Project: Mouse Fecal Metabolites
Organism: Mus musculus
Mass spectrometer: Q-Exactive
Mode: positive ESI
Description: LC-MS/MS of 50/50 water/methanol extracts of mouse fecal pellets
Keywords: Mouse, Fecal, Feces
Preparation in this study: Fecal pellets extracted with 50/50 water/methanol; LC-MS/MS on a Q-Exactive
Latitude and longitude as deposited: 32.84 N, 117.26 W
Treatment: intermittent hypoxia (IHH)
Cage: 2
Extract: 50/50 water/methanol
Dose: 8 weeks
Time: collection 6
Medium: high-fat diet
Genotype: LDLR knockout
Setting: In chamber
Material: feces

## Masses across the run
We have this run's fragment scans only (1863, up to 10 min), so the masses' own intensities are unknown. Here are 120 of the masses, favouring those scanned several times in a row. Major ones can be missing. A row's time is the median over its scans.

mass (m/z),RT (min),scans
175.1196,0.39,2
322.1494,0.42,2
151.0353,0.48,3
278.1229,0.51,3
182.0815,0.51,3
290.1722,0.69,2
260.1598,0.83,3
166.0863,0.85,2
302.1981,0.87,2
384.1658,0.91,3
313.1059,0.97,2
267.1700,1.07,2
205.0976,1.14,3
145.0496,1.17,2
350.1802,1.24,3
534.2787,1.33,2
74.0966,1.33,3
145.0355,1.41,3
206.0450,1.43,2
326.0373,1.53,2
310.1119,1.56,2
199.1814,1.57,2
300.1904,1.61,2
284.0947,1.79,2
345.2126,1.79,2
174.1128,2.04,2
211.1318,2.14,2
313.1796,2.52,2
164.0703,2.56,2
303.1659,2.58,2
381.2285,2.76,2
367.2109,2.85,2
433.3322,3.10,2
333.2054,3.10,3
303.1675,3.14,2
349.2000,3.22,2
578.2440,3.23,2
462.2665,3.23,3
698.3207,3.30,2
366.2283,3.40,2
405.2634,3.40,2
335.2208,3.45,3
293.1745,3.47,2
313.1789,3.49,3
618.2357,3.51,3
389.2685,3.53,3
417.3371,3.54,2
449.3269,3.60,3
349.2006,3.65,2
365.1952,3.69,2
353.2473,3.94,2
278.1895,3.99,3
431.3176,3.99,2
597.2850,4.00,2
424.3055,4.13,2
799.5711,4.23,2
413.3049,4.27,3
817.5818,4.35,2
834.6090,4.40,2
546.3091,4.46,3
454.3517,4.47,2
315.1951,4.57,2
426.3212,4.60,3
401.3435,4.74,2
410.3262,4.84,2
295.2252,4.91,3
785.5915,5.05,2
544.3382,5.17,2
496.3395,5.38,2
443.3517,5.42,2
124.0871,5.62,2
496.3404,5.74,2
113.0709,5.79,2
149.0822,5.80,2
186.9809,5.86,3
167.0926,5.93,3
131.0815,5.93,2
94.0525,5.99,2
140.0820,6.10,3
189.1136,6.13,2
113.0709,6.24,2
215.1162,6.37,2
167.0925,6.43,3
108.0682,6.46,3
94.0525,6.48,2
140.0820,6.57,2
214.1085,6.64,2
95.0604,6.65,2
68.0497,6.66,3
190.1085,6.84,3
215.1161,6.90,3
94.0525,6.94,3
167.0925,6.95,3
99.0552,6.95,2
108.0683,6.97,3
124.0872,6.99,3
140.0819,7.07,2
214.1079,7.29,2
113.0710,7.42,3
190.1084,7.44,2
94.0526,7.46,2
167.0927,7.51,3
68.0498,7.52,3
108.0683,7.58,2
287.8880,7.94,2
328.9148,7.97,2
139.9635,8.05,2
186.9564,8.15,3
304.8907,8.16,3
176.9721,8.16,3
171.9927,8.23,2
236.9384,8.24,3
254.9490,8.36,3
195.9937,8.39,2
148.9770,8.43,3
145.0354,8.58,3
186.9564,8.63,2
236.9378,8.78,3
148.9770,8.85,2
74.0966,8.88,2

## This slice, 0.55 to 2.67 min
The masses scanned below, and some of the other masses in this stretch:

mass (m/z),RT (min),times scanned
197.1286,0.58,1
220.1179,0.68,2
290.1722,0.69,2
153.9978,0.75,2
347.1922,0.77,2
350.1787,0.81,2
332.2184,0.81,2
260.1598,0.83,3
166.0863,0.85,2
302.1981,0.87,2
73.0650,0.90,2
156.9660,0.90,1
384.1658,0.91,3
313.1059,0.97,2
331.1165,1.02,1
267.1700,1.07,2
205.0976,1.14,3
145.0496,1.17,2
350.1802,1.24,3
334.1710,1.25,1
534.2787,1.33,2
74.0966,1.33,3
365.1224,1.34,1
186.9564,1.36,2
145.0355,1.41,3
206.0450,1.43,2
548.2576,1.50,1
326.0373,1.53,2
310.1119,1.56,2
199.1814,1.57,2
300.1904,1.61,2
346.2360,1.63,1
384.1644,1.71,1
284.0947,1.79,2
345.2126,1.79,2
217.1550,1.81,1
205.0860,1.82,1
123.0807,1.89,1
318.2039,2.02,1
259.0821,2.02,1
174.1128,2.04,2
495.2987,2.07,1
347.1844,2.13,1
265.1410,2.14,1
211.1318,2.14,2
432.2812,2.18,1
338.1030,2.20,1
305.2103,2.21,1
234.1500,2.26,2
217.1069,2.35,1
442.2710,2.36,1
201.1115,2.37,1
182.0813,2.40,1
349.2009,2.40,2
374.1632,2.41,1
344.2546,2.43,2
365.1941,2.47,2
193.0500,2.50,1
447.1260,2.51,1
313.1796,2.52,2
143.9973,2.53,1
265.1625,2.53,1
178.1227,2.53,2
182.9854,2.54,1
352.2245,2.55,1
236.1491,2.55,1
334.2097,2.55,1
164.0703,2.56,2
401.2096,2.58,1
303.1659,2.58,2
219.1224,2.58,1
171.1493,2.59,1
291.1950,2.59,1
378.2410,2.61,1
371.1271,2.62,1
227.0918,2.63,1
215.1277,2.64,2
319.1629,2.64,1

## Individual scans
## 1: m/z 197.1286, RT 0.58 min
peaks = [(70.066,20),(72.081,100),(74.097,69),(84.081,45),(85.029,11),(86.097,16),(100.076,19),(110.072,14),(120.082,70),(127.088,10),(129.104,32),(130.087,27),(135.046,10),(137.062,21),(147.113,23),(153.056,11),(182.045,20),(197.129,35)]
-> Ion C10H17N2O2+, likely [M+H]+ of C10H16N2O2; structure open. Estimated probability 0.71.
Annotated peaks: m/z 197.129 precursor; m/z 147.113 C6H15N2O2+ (C4H2 lost); m/z 130.087 C6H12NO2+ (C4H5N lost); m/z 100.076 C5H10NO+ (C5H7NO lost); m/z 86.097 C5H12N+; m/z 85.029 C4H5O2+; m/z 84.081 C5H10N+; m/z 74.097 C4H12N+; m/z 72.081 C4H10N+; m/z 70.066 C4H8N+

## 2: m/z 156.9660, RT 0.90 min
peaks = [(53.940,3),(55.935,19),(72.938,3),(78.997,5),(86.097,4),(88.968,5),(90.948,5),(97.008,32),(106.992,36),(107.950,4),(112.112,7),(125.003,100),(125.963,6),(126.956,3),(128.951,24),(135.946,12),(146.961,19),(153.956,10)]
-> Likely inorganic or metal-containing ion. Estimated probability 0.80.

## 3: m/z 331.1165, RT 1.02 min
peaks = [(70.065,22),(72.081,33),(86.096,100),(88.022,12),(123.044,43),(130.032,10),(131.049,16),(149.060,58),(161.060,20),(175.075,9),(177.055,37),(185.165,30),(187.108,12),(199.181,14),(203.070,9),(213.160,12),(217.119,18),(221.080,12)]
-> Fragments with one fitting formula: 86.096 C5H12N+, 72.081 C4H10N+, 70.065 C4H8N+.

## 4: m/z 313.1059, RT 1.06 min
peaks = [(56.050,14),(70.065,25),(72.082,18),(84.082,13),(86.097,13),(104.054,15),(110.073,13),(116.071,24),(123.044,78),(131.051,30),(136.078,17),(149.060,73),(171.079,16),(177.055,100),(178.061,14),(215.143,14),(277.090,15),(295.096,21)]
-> Precursor loses H2O to 295.096. Fragments with one fitting formula: 116.071 C5H10NO2+, 86.097 C5H12N+, 84.082 C5H10N+, 72.082 C4H10N+, 70.065 C4H8N+, 56.050 C3H6N+.

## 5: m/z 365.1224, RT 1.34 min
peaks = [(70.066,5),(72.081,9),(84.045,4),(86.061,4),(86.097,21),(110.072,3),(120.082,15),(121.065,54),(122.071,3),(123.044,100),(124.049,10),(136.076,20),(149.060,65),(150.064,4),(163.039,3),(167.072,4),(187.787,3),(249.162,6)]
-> Fragments with one fitting formula: 86.097 C5H12N+, 72.081 C4H10N+.

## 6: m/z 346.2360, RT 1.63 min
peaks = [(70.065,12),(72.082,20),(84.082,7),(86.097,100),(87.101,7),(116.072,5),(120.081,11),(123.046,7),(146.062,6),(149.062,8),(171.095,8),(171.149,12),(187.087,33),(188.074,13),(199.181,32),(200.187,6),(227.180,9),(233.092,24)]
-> Ion C16H32N3O5+, likely [M+H]+ of C16H31N3O5; structure open. Estimated probability 0.93. Class: Polypeptides.
Annotated peaks: m/z 199.181 C11H23N2O+; m/z 187.087 C11H11N2O+; m/z 171.149 C9H19N2O+; m/z 120.081 C8H10N+; m/z 86.097 C5H12N+; m/z 84.082 C5H10N+; m/z 72.082 C4H10N+; m/z 70.065 C4H8N+

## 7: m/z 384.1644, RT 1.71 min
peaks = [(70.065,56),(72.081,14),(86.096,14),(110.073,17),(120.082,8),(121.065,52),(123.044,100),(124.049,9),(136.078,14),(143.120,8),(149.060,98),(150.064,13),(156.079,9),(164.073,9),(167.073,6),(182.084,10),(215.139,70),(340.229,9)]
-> Fragments with one fitting formula: 86.096 C5H12N+, 72.081 C4H10N+, 70.065 C4H8N+.

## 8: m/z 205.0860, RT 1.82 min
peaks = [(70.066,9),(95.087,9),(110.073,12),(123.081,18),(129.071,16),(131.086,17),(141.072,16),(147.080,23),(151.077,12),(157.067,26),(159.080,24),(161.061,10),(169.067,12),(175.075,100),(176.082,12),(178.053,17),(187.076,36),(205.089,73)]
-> Candidate ion formulas, none certain: C12H13O3+ 0.93. Under C12H13O3+: peaks explained: 187.076 C12H11O2+, 175.075 C11H11O2+, 159.080 C11H11O+, 147.080 C10H11O+, 131.086 C10H11+, 123.081 C8H11O+. Precursor loses H2O to 187.076, CH2O to 175.075, CH2O2 to 159.080, C2H2O3 to 131.086.

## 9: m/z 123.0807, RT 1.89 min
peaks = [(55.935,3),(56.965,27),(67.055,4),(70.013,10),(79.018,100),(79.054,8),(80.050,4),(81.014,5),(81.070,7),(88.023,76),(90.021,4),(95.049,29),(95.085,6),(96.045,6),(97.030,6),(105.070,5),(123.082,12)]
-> The ion is C8H11O+. May be an in-source fragment. Estimated probability 1.00.
Annotated peaks: m/z 105.070 C8H9+ (H2O lost); m/z 95.085 C7H11+ (CO lost); m/z 95.049 C6H7O+ (C2H4 lost); m/z 81.070 C6H9+ (C2H2O lost); m/z 79.054 C6H7+ (C2H4O lost); m/z 79.018 C5H3O+ (C3H8 lost); m/z 67.055 C5H7+ (C3H4O lost)

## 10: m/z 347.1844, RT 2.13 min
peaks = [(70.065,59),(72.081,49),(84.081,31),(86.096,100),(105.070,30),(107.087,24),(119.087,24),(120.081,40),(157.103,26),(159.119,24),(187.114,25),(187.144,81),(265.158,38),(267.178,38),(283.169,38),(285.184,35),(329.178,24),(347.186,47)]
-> Precursor loses CH2O2 + H2O to 283.169. Fragments with one fitting formula: 120.081 C8H10N+, 107.087 C8H11+, 105.070 C8H9+, 86.096 C5H12N+, 84.081 C5H10N+, 72.081 C4H10N+, 70.065 C4H8N+.

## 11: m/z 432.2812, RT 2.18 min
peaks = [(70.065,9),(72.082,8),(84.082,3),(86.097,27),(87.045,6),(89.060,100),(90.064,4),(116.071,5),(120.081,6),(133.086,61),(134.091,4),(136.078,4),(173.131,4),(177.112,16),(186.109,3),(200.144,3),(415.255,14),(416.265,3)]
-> The ion is C18H42NO10+. Estimated probability 1.00.
Annotated peaks: m/z 415.255 C18H39O10+ (NH3 lost); m/z 177.112 C8H17O4+; m/z 133.086 C6H13O3+; m/z 89.060 C4H9O2+; m/z 87.045 C4H7O2+

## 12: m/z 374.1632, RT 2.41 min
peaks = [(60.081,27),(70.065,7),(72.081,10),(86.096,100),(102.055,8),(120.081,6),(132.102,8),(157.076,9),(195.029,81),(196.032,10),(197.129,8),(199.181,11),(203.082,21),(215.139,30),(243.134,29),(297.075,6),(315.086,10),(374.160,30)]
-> Best ion formula, uncertain: C20H24NO6+. Estimated probability 0.62.
Annotated peaks: m/z 374.160 precursor; m/z 315.086 C17H15O6+ (C3H9N lost); m/z 297.075 C17H13O5+; m/z 195.029 C9H7O5+; m/z 132.102 C6H14NO2+; m/z 120.081 C8H10N+; m/z 102.055 C4H8NO2+; m/z 86.096 C5H12N+; m/z 72.081 C4H10N+; m/z 70.065 C4H8N+; m/z 60.081 C3H10N+

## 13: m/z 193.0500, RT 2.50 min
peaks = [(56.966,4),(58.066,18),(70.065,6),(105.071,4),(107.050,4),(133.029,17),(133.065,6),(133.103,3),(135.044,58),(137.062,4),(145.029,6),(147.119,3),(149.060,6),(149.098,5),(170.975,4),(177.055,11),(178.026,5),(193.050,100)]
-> Precursor loses C2H4O2 to 133.029. Fragments with one fitting formula: 107.050 C7H7O+, 105.071 C8H9+, 58.066 C3H8N+.

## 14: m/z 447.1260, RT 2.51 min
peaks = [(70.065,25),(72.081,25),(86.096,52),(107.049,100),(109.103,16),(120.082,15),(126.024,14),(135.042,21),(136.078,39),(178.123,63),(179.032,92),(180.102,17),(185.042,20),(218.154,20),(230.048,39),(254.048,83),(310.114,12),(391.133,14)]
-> Fragments with one fitting formula: 86.096 C5H12N+, 72.081 C4H10N+, 70.065 C4H8N+.

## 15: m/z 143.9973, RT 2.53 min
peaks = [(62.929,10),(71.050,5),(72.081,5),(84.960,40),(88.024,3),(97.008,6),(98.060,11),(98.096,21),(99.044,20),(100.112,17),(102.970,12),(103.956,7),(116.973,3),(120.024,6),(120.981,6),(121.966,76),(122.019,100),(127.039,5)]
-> Likely inorganic or metal-containing ion. This scan alone may not settle the call. Estimated probability 0.75.

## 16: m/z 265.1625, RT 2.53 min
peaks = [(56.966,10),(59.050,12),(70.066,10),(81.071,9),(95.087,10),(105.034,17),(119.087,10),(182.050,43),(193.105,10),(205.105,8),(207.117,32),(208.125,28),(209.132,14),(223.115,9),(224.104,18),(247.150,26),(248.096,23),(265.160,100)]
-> Precursor loses C3H6 to 223.115. Fragments with one fitting formula: 95.087 C7H11+, 81.071 C6H9+, 70.066 C4H8N+, 59.050 C3H7O+.

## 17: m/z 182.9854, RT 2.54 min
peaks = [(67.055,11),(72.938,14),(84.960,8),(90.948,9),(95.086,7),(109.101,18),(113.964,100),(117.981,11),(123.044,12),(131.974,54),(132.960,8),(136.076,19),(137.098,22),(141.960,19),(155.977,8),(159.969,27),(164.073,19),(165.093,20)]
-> Likely iron adduct ion: FeC5H7N2O2+. This scan alone may not settle the call. Estimated probability 0.93.

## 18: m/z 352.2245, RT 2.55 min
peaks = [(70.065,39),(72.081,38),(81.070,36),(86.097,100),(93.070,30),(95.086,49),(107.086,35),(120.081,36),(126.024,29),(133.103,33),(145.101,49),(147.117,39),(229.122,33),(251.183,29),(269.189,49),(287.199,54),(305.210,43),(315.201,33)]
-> Candidate ion formulas, none certain: C16H35NO5P+ 0.17. Fragments with one fitting formula: 147.117 C11H15+, 145.101 C11H13+, 120.081 C8H10N+, 107.086 C8H11+, 95.086 C7H11+, 93.070 C7H9+, 86.097 C5H12N+, 81.070 C6H9+, 72.081 C4H10N+, 70.065 C4H8N+.

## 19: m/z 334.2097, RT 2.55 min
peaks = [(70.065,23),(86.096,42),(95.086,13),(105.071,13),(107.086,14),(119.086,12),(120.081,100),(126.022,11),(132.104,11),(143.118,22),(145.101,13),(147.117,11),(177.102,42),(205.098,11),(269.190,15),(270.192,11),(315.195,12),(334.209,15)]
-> Fragments with one fitting formula: 147.117 C11H15+, 120.081 C8H10N+, 119.086 C9H11+, 107.086 C8H11+, 105.071 C8H9+, 95.086 C7H11+, 86.096 C5H12N+, 70.065 C4H8N+.

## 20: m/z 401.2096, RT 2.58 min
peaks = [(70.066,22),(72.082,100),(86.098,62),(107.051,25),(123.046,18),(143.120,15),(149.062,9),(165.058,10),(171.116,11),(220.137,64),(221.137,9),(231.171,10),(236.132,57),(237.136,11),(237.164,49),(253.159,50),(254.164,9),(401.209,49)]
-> Ion C22H29N2O5+, likely [M+H]+ of C22H28N2O5; structure open. Estimated probability 0.89.
Chance of each structure for C22H28N2O5 [M+H]+: O=C(CCc1ccc(O)cc1)NCCCCNC(=O)CCc1ccc(O)c(O)c1 (in silico): 22%; none of these: 78%
Annotated peaks: m/z 401.209 precursor; m/z 253.159 C18H21O+; m/z 237.164 C18H21+; m/z 236.132 C16H16N2+•; m/z 231.171 C11H23N2O3+; m/z 171.116 C13H15+; m/z 165.058 C12H7N+•; m/z 86.098 C5H12N+; m/z 72.082 C4H10N+; m/z 70.066 C4H8N+

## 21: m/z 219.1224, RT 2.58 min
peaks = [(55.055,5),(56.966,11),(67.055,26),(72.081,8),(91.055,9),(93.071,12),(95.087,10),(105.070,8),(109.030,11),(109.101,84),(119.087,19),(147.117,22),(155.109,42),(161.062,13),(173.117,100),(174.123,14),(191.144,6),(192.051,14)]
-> Tentatively 2-Hydroxydecanedioic acid, O=C(O)CCCCCCCC(O)C(=O)O (C10H18O5, [M+H]+). This scan alone may not settle the call. Estimated probability 0.51.
Chance of each structure for C10H18O5 [M+H]+: 2-Hydroxydecanedioic acid, O=C(O)CCCCCCCC(O)C(=O)O: 51%; none of these: 49%
Annotated peaks: m/z 173.117 C9H17O3+ (CH2O2 lost); m/z 109.101 C8H13+; m/z 105.070 C8H9+; m/z 95.087 C7H11+; m/z 93.071 C7H9+; m/z 91.055 C7H7+; m/z 67.055 C5H7+; m/z 55.055 C4H7+

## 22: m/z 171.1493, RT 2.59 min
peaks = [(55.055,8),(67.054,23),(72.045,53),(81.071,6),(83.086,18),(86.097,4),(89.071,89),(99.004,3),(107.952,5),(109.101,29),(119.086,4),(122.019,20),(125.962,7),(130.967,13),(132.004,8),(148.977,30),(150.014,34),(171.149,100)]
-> Tentatively 3-Cyclohexyl-1,1-dimethylurea, CN(C)C(=O)NC1CCCCC1 (C9H18N2O, [M+H]+). Estimated probability 0.61.
Chance of each structure for C9H18N2O [M+H]+: 3-Cyclohexyl-1,1-dimethylurea, CN(C)C(=O)NC1CCCCC1: 61%; none of these: 39%
Annotated peaks: m/z 171.149 precursor; m/z 109.101 C8H13+ (CH6N2O lost); m/z 89.071 C3H9N2O+ (C6H10 lost); m/z 86.097 C5H12N+ (C4H7NO lost); m/z 83.086 C6H11+ (C3H8N2O lost); m/z 81.071 C6H9+ (C3H10N2O lost); m/z 72.045 C3H6NO+ (C6H13N lost); m/z 67.054 C5H7+; m/z 55.055 C4H7+

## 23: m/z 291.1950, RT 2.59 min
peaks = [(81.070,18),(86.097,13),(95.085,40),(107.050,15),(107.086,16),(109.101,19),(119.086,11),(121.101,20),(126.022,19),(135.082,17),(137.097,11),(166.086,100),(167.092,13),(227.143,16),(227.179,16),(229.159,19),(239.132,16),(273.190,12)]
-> Precursor loses CH2O2 + H2O to 227.179. Fragments with one fitting formula: 137.097 C9H13O+, 121.101 C9H13+, 119.086 C9H11+, 109.101 C8H13+, 107.086 C8H11+, 95.085 C7H11+, 86.097 C5H12N+, 81.070 C6H9+.

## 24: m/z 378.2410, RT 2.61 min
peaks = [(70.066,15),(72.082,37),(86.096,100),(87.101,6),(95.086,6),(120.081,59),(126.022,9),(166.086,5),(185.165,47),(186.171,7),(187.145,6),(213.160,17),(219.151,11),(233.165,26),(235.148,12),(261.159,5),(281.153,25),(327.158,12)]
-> Ion C20H32N3O4+, likely [M+H]+ of C20H31N3O4; structure open. Estimated probability 0.95. Class: Polypeptides.
Chance of each structure for C20H31N3O4 [M+H]+: Val-Leu-Phe, CC(C)CC(NC(=O)C(N)C(C)C)C(=O)NC(Cc1ccccc1)C(=O)O: 19%; Val-Ile-Phe, CCC(C)C(NC(=O)C(N)C(C)C)C(=O)NC(Cc1ccccc1)C(=O)O: 8%; none of these: 73%
Annotated peaks: m/z 281.153 C19H21O2+; m/z 261.159 C15H21N2O2+; m/z 235.148 C18H19+; m/z 233.165 C14H21N2O+; m/z 213.160 C11H21N2O2+; m/z 187.145 C9H19N2O2+; m/z 185.165 C10H21N2O+; m/z 166.086 C9H12NO2+; m/z 120.081 C8H10N+; m/z 95.086 C7H11+; m/z 86.096 C5H12N+; m/z 72.082 C4H10N+; m/z 70.066 C4H8N+

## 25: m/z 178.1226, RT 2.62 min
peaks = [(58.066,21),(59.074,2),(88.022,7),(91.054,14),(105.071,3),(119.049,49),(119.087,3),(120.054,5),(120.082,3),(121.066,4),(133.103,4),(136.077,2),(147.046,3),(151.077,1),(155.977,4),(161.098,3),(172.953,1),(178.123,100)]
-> Ion C11H16NO+, likely [M+H]+ of C11H15NO; structure open. This scan alone may not settle the call. Estimated probability 0.89.
Annotated peaks: m/z 178.123 precursor; m/z 119.049 C8H7O+ (C3H9N lost); m/z 105.071 C8H9+ (C3H7NO lost); m/z 91.054 C7H7+ (C4H9NO lost); m/z 58.066 C3H8N+

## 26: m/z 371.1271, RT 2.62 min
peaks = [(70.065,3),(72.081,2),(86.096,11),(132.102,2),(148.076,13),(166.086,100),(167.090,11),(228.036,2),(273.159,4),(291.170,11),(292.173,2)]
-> Candidate ion formulas, none certain: C16H23N2O6S+ 0.19. Precursor loses SO3 to 291.170. Fragments with one fitting formula: 86.096 C5H12N+.

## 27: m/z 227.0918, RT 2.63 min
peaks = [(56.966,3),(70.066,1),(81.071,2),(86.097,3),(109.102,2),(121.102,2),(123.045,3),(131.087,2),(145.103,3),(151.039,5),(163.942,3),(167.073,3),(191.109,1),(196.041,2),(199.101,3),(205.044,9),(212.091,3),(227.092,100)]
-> Fragments with one fitting formula: 123.045 C7H7O2+, 121.102 C9H13+, 109.102 C8H13+, 81.071 C6H9+, 70.066 C4H8N+.

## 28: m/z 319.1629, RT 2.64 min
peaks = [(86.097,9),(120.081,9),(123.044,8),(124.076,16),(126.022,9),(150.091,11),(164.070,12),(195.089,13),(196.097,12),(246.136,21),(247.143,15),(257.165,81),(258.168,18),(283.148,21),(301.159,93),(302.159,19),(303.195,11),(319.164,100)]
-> Best ion formula, uncertain: C17H23N2O4+. Estimated probability 0.73.
Annotated peaks: m/z 319.164 precursor; m/z 257.165 C16H21N2O+ (CH2O3 lost); m/z 247.143 C14H19N2O2+ (C3H4O2 lost); m/z 246.136 C14H18N2O2+•; m/z 196.097 C10H14NO3+; m/z 195.089 C10H13NO3+•; m/z 164.070 C9H10NO2+; m/z 150.091 C9H12NO+; m/z 124.076 C7H10NO+; m/z 123.044 C7H7O2+; m/z 120.081 C8H10N+; m/z 86.097 C5H12N+

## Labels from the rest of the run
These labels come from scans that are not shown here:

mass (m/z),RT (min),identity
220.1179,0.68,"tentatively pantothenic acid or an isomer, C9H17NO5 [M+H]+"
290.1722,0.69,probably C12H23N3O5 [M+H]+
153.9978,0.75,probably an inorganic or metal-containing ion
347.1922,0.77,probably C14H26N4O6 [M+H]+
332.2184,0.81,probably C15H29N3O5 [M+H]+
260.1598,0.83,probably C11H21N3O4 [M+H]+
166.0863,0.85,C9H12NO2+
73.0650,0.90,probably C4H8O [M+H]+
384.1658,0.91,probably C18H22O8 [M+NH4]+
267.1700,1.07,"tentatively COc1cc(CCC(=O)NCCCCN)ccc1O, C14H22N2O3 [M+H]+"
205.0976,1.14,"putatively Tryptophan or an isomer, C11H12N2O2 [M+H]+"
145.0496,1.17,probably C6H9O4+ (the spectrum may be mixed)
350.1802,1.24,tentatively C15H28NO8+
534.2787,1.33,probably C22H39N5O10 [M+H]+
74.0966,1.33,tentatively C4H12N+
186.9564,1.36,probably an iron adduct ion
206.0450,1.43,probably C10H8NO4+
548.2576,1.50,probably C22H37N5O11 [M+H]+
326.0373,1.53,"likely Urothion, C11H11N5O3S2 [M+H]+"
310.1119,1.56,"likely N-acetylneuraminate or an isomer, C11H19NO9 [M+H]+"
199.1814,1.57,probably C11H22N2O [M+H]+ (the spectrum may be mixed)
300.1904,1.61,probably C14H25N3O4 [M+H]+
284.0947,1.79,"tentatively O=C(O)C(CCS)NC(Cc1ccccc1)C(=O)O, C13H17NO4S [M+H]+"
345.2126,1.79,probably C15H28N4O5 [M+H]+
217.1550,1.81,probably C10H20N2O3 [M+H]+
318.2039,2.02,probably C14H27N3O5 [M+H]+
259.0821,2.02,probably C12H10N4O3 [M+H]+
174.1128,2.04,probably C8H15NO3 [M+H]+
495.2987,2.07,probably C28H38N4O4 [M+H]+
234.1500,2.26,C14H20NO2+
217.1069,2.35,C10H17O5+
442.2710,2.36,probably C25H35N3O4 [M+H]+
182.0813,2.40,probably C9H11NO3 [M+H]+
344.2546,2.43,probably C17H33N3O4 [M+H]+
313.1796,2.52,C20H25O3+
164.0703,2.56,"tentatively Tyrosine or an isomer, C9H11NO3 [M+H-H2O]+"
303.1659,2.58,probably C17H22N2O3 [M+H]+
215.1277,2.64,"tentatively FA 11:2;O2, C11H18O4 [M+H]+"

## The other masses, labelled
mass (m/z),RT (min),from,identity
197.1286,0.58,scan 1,probably C10H16N2O2 [M+H]+
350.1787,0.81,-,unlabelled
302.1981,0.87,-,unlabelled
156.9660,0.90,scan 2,probably an inorganic or metal-containing ion
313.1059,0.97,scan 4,unlabelled
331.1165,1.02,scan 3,unlabelled
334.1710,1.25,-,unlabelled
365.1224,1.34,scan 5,unlabelled
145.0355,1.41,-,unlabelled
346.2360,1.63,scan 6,probably C16H31N3O5 [M+H]+
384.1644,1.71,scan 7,unlabelled
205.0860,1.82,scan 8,unlabelled
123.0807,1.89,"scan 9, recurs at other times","C8H11O+ (perhaps background, or a peak's tail)"
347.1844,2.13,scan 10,unlabelled
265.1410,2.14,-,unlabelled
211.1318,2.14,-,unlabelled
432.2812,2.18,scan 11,C18H42NO10+
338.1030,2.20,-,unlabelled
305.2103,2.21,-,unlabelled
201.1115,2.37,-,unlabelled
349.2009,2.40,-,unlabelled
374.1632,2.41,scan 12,tentatively C20H24NO6+
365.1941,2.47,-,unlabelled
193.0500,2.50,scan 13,unlabelled
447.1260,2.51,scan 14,unlabelled
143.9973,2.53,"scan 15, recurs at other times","probably an inorganic or metal-containing ion (perhaps background, or a peak's tail)"
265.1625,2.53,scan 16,unlabelled
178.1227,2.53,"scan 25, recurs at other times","probably C11H15NO [M+H]+ (perhaps background, or a peak's tail)"
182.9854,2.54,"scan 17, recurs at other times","probably an iron adduct ion (perhaps background, or a peak's tail)"
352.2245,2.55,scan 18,unlabelled
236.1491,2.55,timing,probably [M+NH4]+ of the molecule that gives 219.1224 (tentatively 2-Hydroxydecanedioic acid)
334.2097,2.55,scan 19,unlabelled
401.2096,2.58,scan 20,probably C22H28N2O5 [M+H]+
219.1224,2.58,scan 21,"tentatively 2-Hydroxydecanedioic acid, C10H18O5 [M+H]+"
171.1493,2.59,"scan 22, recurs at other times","tentatively 3-Cyclohexyl-1,1-dimethylurea, C9H18N2O [M+H]+ (perhaps background, or a peak's tail)"
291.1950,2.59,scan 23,unlabelled
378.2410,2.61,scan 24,probably C20H31N3O4 [M+H]+
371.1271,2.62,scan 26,unlabelled
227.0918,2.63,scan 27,unlabelled
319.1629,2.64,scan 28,tentatively C17H23N2O4+

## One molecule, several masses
- At 2.58 min, 2 masses probably come from one molecule, tentatively 2-Hydroxydecanedioic acid (C10H18O5): 219.1224 [M+H]+ and 236.1491 [M+NH4]+.